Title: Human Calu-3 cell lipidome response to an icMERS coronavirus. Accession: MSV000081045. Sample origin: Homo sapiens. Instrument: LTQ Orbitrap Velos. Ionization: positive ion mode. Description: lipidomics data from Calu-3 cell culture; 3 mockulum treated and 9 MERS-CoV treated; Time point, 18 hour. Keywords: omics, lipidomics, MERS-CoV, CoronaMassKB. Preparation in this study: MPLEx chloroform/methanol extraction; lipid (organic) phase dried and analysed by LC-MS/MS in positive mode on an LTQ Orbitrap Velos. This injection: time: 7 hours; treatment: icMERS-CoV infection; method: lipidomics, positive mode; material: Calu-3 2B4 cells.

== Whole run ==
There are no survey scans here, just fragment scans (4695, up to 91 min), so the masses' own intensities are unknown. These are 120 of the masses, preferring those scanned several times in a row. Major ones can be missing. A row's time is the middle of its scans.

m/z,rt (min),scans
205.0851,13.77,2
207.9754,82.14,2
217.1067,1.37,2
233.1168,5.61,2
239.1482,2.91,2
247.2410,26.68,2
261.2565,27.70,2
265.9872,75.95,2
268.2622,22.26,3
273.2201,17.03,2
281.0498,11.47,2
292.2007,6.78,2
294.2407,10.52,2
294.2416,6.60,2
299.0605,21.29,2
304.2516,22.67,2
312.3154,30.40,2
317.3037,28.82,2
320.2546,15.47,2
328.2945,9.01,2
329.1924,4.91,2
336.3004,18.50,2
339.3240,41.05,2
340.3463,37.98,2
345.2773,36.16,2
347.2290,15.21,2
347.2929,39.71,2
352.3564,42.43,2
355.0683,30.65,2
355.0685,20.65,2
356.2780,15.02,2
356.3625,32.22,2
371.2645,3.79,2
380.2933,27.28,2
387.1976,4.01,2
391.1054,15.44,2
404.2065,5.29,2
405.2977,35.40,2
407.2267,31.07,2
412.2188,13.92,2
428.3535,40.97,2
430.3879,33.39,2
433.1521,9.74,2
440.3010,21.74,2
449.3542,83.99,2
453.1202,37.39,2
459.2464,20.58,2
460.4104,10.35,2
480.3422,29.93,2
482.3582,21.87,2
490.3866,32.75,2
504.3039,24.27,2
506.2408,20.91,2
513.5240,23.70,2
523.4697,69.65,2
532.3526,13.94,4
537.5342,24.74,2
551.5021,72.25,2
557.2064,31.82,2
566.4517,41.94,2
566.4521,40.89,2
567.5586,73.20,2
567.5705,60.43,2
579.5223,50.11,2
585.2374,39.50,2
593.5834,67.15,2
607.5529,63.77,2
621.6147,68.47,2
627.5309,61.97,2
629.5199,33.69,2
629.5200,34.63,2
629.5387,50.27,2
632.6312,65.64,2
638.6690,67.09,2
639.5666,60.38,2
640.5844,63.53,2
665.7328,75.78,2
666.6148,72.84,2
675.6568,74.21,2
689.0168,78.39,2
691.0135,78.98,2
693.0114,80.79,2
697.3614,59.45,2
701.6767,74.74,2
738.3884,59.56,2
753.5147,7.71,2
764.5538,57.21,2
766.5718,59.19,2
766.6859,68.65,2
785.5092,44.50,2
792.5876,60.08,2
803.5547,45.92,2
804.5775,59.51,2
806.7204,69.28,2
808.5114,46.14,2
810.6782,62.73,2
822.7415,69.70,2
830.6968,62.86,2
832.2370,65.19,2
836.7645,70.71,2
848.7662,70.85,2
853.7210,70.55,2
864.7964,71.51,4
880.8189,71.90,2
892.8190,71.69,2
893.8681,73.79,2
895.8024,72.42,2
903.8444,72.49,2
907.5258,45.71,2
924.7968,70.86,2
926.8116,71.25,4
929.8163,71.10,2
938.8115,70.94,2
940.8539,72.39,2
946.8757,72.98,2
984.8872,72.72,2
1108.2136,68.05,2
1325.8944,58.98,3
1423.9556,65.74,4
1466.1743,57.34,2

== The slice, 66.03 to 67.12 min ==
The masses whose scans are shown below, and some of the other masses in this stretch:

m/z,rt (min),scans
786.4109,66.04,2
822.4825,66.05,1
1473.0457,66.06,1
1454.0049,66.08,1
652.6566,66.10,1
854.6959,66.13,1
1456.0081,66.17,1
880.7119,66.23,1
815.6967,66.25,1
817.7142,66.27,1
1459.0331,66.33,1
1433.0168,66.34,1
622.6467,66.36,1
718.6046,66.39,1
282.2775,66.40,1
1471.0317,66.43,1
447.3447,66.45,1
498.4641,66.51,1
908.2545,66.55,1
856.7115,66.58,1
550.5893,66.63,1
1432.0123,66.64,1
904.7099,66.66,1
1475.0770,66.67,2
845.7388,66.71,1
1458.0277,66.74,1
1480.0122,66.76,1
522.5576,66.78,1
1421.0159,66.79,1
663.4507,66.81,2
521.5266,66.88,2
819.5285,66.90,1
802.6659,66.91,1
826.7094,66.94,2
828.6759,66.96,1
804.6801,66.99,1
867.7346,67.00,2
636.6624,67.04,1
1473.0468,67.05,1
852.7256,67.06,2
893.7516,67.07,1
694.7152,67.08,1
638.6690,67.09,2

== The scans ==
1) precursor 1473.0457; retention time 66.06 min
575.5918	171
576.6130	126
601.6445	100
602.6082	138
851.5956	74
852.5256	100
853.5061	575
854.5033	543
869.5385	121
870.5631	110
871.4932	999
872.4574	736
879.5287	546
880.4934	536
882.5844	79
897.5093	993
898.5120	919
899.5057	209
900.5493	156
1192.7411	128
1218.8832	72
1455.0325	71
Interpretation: Best ion formula, uncertain: C81H152NO17P2+. This scan alone may not settle the call. Much of the strong signal is not assigned to this ion.

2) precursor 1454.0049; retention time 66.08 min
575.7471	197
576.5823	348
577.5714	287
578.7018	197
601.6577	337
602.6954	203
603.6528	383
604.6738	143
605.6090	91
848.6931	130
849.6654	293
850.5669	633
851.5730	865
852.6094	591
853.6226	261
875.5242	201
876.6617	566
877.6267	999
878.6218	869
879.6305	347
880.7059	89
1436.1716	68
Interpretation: Best ion formula, uncertain: C81H147O17P2+. This ion alone may not settle the call. Much of the strong signal is not assigned to this ion.

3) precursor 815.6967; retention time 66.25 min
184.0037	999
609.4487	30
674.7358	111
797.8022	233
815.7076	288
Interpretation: Best ion formula, uncertain: C47H96N2O6P+.

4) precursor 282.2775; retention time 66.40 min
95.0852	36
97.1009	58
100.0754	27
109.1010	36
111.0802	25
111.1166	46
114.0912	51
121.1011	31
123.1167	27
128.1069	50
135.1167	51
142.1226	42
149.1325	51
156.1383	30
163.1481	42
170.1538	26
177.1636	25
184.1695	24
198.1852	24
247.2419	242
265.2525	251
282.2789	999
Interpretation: A weak lead: FA 18:1 amide, C18H35NO, [M+H]+. Estimated probability 0.55.
Assigned peaks:
95.0852 C7H11+
97.1009 C7H13+
100.0754 C5H10NO+
109.1010 C8H13+
111.0802 C7H11O+
111.1166 C8H15+
114.0912 C6H12NO+
121.1011 C9H13+
123.1167 C9H15+
128.1069 C7H14NO+
135.1167 C10H15+
142.1226 C8H16NO+
149.1325 C11H17+
156.1383 C9H18NO+
170.1538 C10H20NO+
184.1695 C11H22NO+
198.1852 C12H24NO+
247.2419 C18H31+
265.2525 C18H33O+
282.2789 C18H36NO+ (precursor)

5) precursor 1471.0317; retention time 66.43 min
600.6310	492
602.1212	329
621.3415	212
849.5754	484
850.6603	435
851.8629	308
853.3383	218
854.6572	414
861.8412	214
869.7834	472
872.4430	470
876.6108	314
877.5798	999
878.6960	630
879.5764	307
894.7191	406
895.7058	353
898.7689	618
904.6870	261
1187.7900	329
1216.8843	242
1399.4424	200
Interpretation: Best ion formula, uncertain: C81H150NO17P2+. Much of the strong signal is not assigned to this ion.

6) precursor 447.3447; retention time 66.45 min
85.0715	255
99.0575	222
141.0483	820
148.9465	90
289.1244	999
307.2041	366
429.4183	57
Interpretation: Best ion formula, uncertain: C28H47O4+. This scan alone may not settle the call. Much of the strong signal is not assigned to this ion.

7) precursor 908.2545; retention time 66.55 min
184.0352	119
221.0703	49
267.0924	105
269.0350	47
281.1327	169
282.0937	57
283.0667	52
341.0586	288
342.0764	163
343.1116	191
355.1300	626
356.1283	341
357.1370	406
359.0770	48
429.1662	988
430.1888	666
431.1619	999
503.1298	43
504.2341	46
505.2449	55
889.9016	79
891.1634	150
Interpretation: Likely siloxane background ion. This scan alone may not settle the call. Estimated probability 0.93.

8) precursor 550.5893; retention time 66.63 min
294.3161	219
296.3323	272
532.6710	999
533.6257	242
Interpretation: Likely inorganic or metal-containing ion. Estimated probability 0.80.

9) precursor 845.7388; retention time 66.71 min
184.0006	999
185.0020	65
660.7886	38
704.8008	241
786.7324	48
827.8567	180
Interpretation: A weak lead: PE-Cer 47:0;O2, C49H101N2O6P, [M+H]+. This scan alone may not settle the call. Estimated probability 0.56.
Assigned peaks:
184.0006 C3H7NO6P+

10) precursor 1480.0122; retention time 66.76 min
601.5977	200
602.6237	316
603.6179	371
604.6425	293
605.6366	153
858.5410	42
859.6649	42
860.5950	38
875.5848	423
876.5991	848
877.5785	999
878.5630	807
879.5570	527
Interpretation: Best ion formula, uncertain: C81H148NaO17P2+. The selected precursor is its M+2 isotope peak.

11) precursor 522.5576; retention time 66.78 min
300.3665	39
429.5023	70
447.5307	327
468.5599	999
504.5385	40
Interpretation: Likely inorganic or metal-containing ion. Estimated probability 0.65.

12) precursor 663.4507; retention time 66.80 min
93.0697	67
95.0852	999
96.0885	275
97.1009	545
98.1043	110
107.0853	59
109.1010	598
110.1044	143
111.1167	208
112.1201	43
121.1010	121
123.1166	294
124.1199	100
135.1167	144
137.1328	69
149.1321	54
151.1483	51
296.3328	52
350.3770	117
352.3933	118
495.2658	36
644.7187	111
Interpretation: [M+H]+ of C42H63O4P; a weak lead is Tris(2,4-di-tert-butylphenyl)phosphate, CC(C)(C)c1ccc(OP(=O)(Oc2ccc(C(C)(C)C)cc2C(C)(C)C)Oc2ccc(C(C)(C)C)cc2C(C)(C)C)c(C(C)(C)C)c1 or something close to it. This scan alone may not settle the call. Estimated probability 0.53.
Assigned peaks:
93.0697 C7H9+
95.0852 C7H11+
97.1009 C7H13+
107.0853 C8H11+
109.1010 C8H13+
111.1167 C8H15+
121.1010 C9H13+
123.1166 C9H15+
135.1167 C10H15+
137.1328 C10H17+
149.1321 C11H17+
151.1483 C11H19+
Ranked candidates for C42H63O4P [M+H]+:
Tris(2,4-di-tert-butylphenyl)phosphate, CC(C)(C)c1ccc(OP(=O)(Oc2ccc(C(C)(C)C)cc2C(C)(C)C)Oc2ccc(C(C)(C)C)cc2C(C)(C)C)c(C(C)(C)C)c1 0.40
tris(2,5-ditert-butylphenyl) phosphate, CC(C)(C)c1ccc(C(C)(C)C)c(OP(=O)(Oc2cc(C(C)(C)C)ccc2C(C)(C)C)Oc2cc(C(C)(C)C)ccc2C(C)(C)C)c1 0.04
tris(2,6-ditert-butylphenyl) phosphate, CC(C)(C)c1cccc(C(C)(C)C)c1OP(=O)(Oc1c(C(C)(C)C)cccc1C(C)(C)C)Oc1c(C(C)(C)C)cccc1C(C)(C)C 0.03
other 0.53

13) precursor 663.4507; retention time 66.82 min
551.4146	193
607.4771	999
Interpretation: Composition C42H64O4P+; not identified further. This scan alone may not settle the call.

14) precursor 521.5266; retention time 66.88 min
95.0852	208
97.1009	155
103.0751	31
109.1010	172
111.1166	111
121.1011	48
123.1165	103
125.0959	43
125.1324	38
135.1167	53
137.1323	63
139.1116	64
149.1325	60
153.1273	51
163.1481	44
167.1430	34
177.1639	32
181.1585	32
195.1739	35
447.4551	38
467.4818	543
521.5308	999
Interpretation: Likely inorganic or metal-containing ion. This scan alone may not settle the call. Estimated probability 0.78.

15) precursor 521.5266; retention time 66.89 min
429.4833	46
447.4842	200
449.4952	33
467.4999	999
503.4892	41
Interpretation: Likely inorganic or metal-containing ion. This scan alone may not settle the call. Estimated probability 0.78.

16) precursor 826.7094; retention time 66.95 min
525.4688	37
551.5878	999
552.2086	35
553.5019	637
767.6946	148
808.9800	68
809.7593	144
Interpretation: Composition C49H96NO8+; not identified further. This scan alone may not settle the call.

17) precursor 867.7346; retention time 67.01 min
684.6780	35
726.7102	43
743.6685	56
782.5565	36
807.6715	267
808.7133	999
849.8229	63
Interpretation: Best ion formula, uncertain: C51H99N2O8+. This ion alone may not settle the call. Estimated probability 0.56.
Assigned peaks:
726.7102 C49H92NO2+
807.6715 C49H91O8+

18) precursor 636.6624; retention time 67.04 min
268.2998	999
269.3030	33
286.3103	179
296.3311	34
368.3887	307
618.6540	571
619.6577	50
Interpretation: [M+H]+ of C42H85NO2; a weak lead is N-[(2S,3R)-3-hydroxyoctadecan-2-yl]tetracosanamide, CCCCCCCCCCCCCCCCCCCCCCCC(=O)NC(C)C(O)CCCCCCCCCCCCCCC or something close to it. Estimated probability 0.53.
Assigned peaks:
268.2998 C18H38N+
286.3103 C18H40NO+
368.3887 C24H50NO+
618.6540 C42H84NO+

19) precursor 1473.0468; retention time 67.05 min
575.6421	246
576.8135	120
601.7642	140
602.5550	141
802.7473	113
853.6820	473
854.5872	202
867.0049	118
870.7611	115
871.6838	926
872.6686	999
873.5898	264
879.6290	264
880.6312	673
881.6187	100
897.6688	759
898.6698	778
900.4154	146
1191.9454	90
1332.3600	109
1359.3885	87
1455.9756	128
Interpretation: Best ion formula, uncertain: C81H152NO17P2+. Much of the strong signal is not assigned to this ion.

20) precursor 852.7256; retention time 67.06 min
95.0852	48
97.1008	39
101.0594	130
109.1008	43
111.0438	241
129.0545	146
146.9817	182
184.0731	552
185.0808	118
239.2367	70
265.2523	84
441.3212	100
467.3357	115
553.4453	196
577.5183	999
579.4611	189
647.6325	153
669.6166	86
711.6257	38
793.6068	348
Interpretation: Low-mass fragments fit 129.0545 C6H9O3+, 111.0438 C6H7O2+, 101.0594 C5H9O2+.

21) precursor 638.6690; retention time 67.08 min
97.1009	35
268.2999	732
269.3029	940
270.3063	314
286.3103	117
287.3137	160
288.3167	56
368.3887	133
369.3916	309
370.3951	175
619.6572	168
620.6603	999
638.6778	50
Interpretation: Composition C42H86NO2+; not identified further. The selected precursor is its M+2 isotope peak.

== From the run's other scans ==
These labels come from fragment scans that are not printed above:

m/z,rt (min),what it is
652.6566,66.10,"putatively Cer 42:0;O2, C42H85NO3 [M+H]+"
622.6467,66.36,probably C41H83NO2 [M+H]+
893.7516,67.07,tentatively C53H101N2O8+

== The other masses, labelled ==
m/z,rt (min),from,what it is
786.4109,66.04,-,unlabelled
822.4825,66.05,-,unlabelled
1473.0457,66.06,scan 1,tentatively C81H152NO17P2+ (the spectrum may be mixed)
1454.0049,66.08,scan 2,tentatively C81H147O17P2+ (the spectrum may be mixed)
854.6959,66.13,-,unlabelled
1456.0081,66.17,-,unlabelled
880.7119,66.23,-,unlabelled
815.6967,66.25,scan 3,tentatively C47H96N2O6P+
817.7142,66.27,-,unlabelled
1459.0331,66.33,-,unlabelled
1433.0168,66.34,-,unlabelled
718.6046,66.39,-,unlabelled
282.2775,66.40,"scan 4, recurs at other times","tentatively FA 18:1 amide, C18H35NO [M+H]+, usually a lab contaminant (perhaps background, or a peak's tail)"
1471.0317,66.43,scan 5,tentatively C81H150NO17P2+ (the spectrum may be mixed)
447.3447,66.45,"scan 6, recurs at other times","tentatively C28H47O4+ (the spectrum may be mixed) (perhaps background, or a peak's tail)"
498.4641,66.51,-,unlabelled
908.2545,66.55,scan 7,probably a siloxane background ion
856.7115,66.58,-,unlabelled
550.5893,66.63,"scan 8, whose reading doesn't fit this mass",unlabelled
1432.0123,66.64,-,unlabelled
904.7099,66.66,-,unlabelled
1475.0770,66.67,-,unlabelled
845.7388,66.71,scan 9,"tentatively PE-Cer 47:0;O2, C49H101N2O6P [M+H]+"
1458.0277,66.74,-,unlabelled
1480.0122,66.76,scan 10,perhaps an isotope peak of C81H148NaO17P2+
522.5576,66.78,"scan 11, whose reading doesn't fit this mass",unlabelled
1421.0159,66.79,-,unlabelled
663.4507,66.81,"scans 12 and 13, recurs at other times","tentatively Tris(2,4-di-tert-butylphenyl)phosphate or an isomer, C42H63O4P [M+H]+, usually a lab contaminant (perhaps background, or a peak's tail)"
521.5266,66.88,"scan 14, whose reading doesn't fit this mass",unlabelled
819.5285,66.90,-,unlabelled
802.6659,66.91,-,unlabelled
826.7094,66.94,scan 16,probably C49H96NO8+
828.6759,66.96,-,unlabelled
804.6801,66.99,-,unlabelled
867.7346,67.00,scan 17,tentatively C51H99N2O8+
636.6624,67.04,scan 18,"tentatively N-[(2S,3R)-3-hydroxyoctadecan-2-yl]tetracosanamide or an isomer, C42H85NO2 [M+H]+"
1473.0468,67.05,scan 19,tentatively C81H152NO17P2+ (the spectrum may be mixed)
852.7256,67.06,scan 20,unlabelled
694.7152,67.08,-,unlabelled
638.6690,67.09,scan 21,perhaps an isotope peak of C42H86NO2+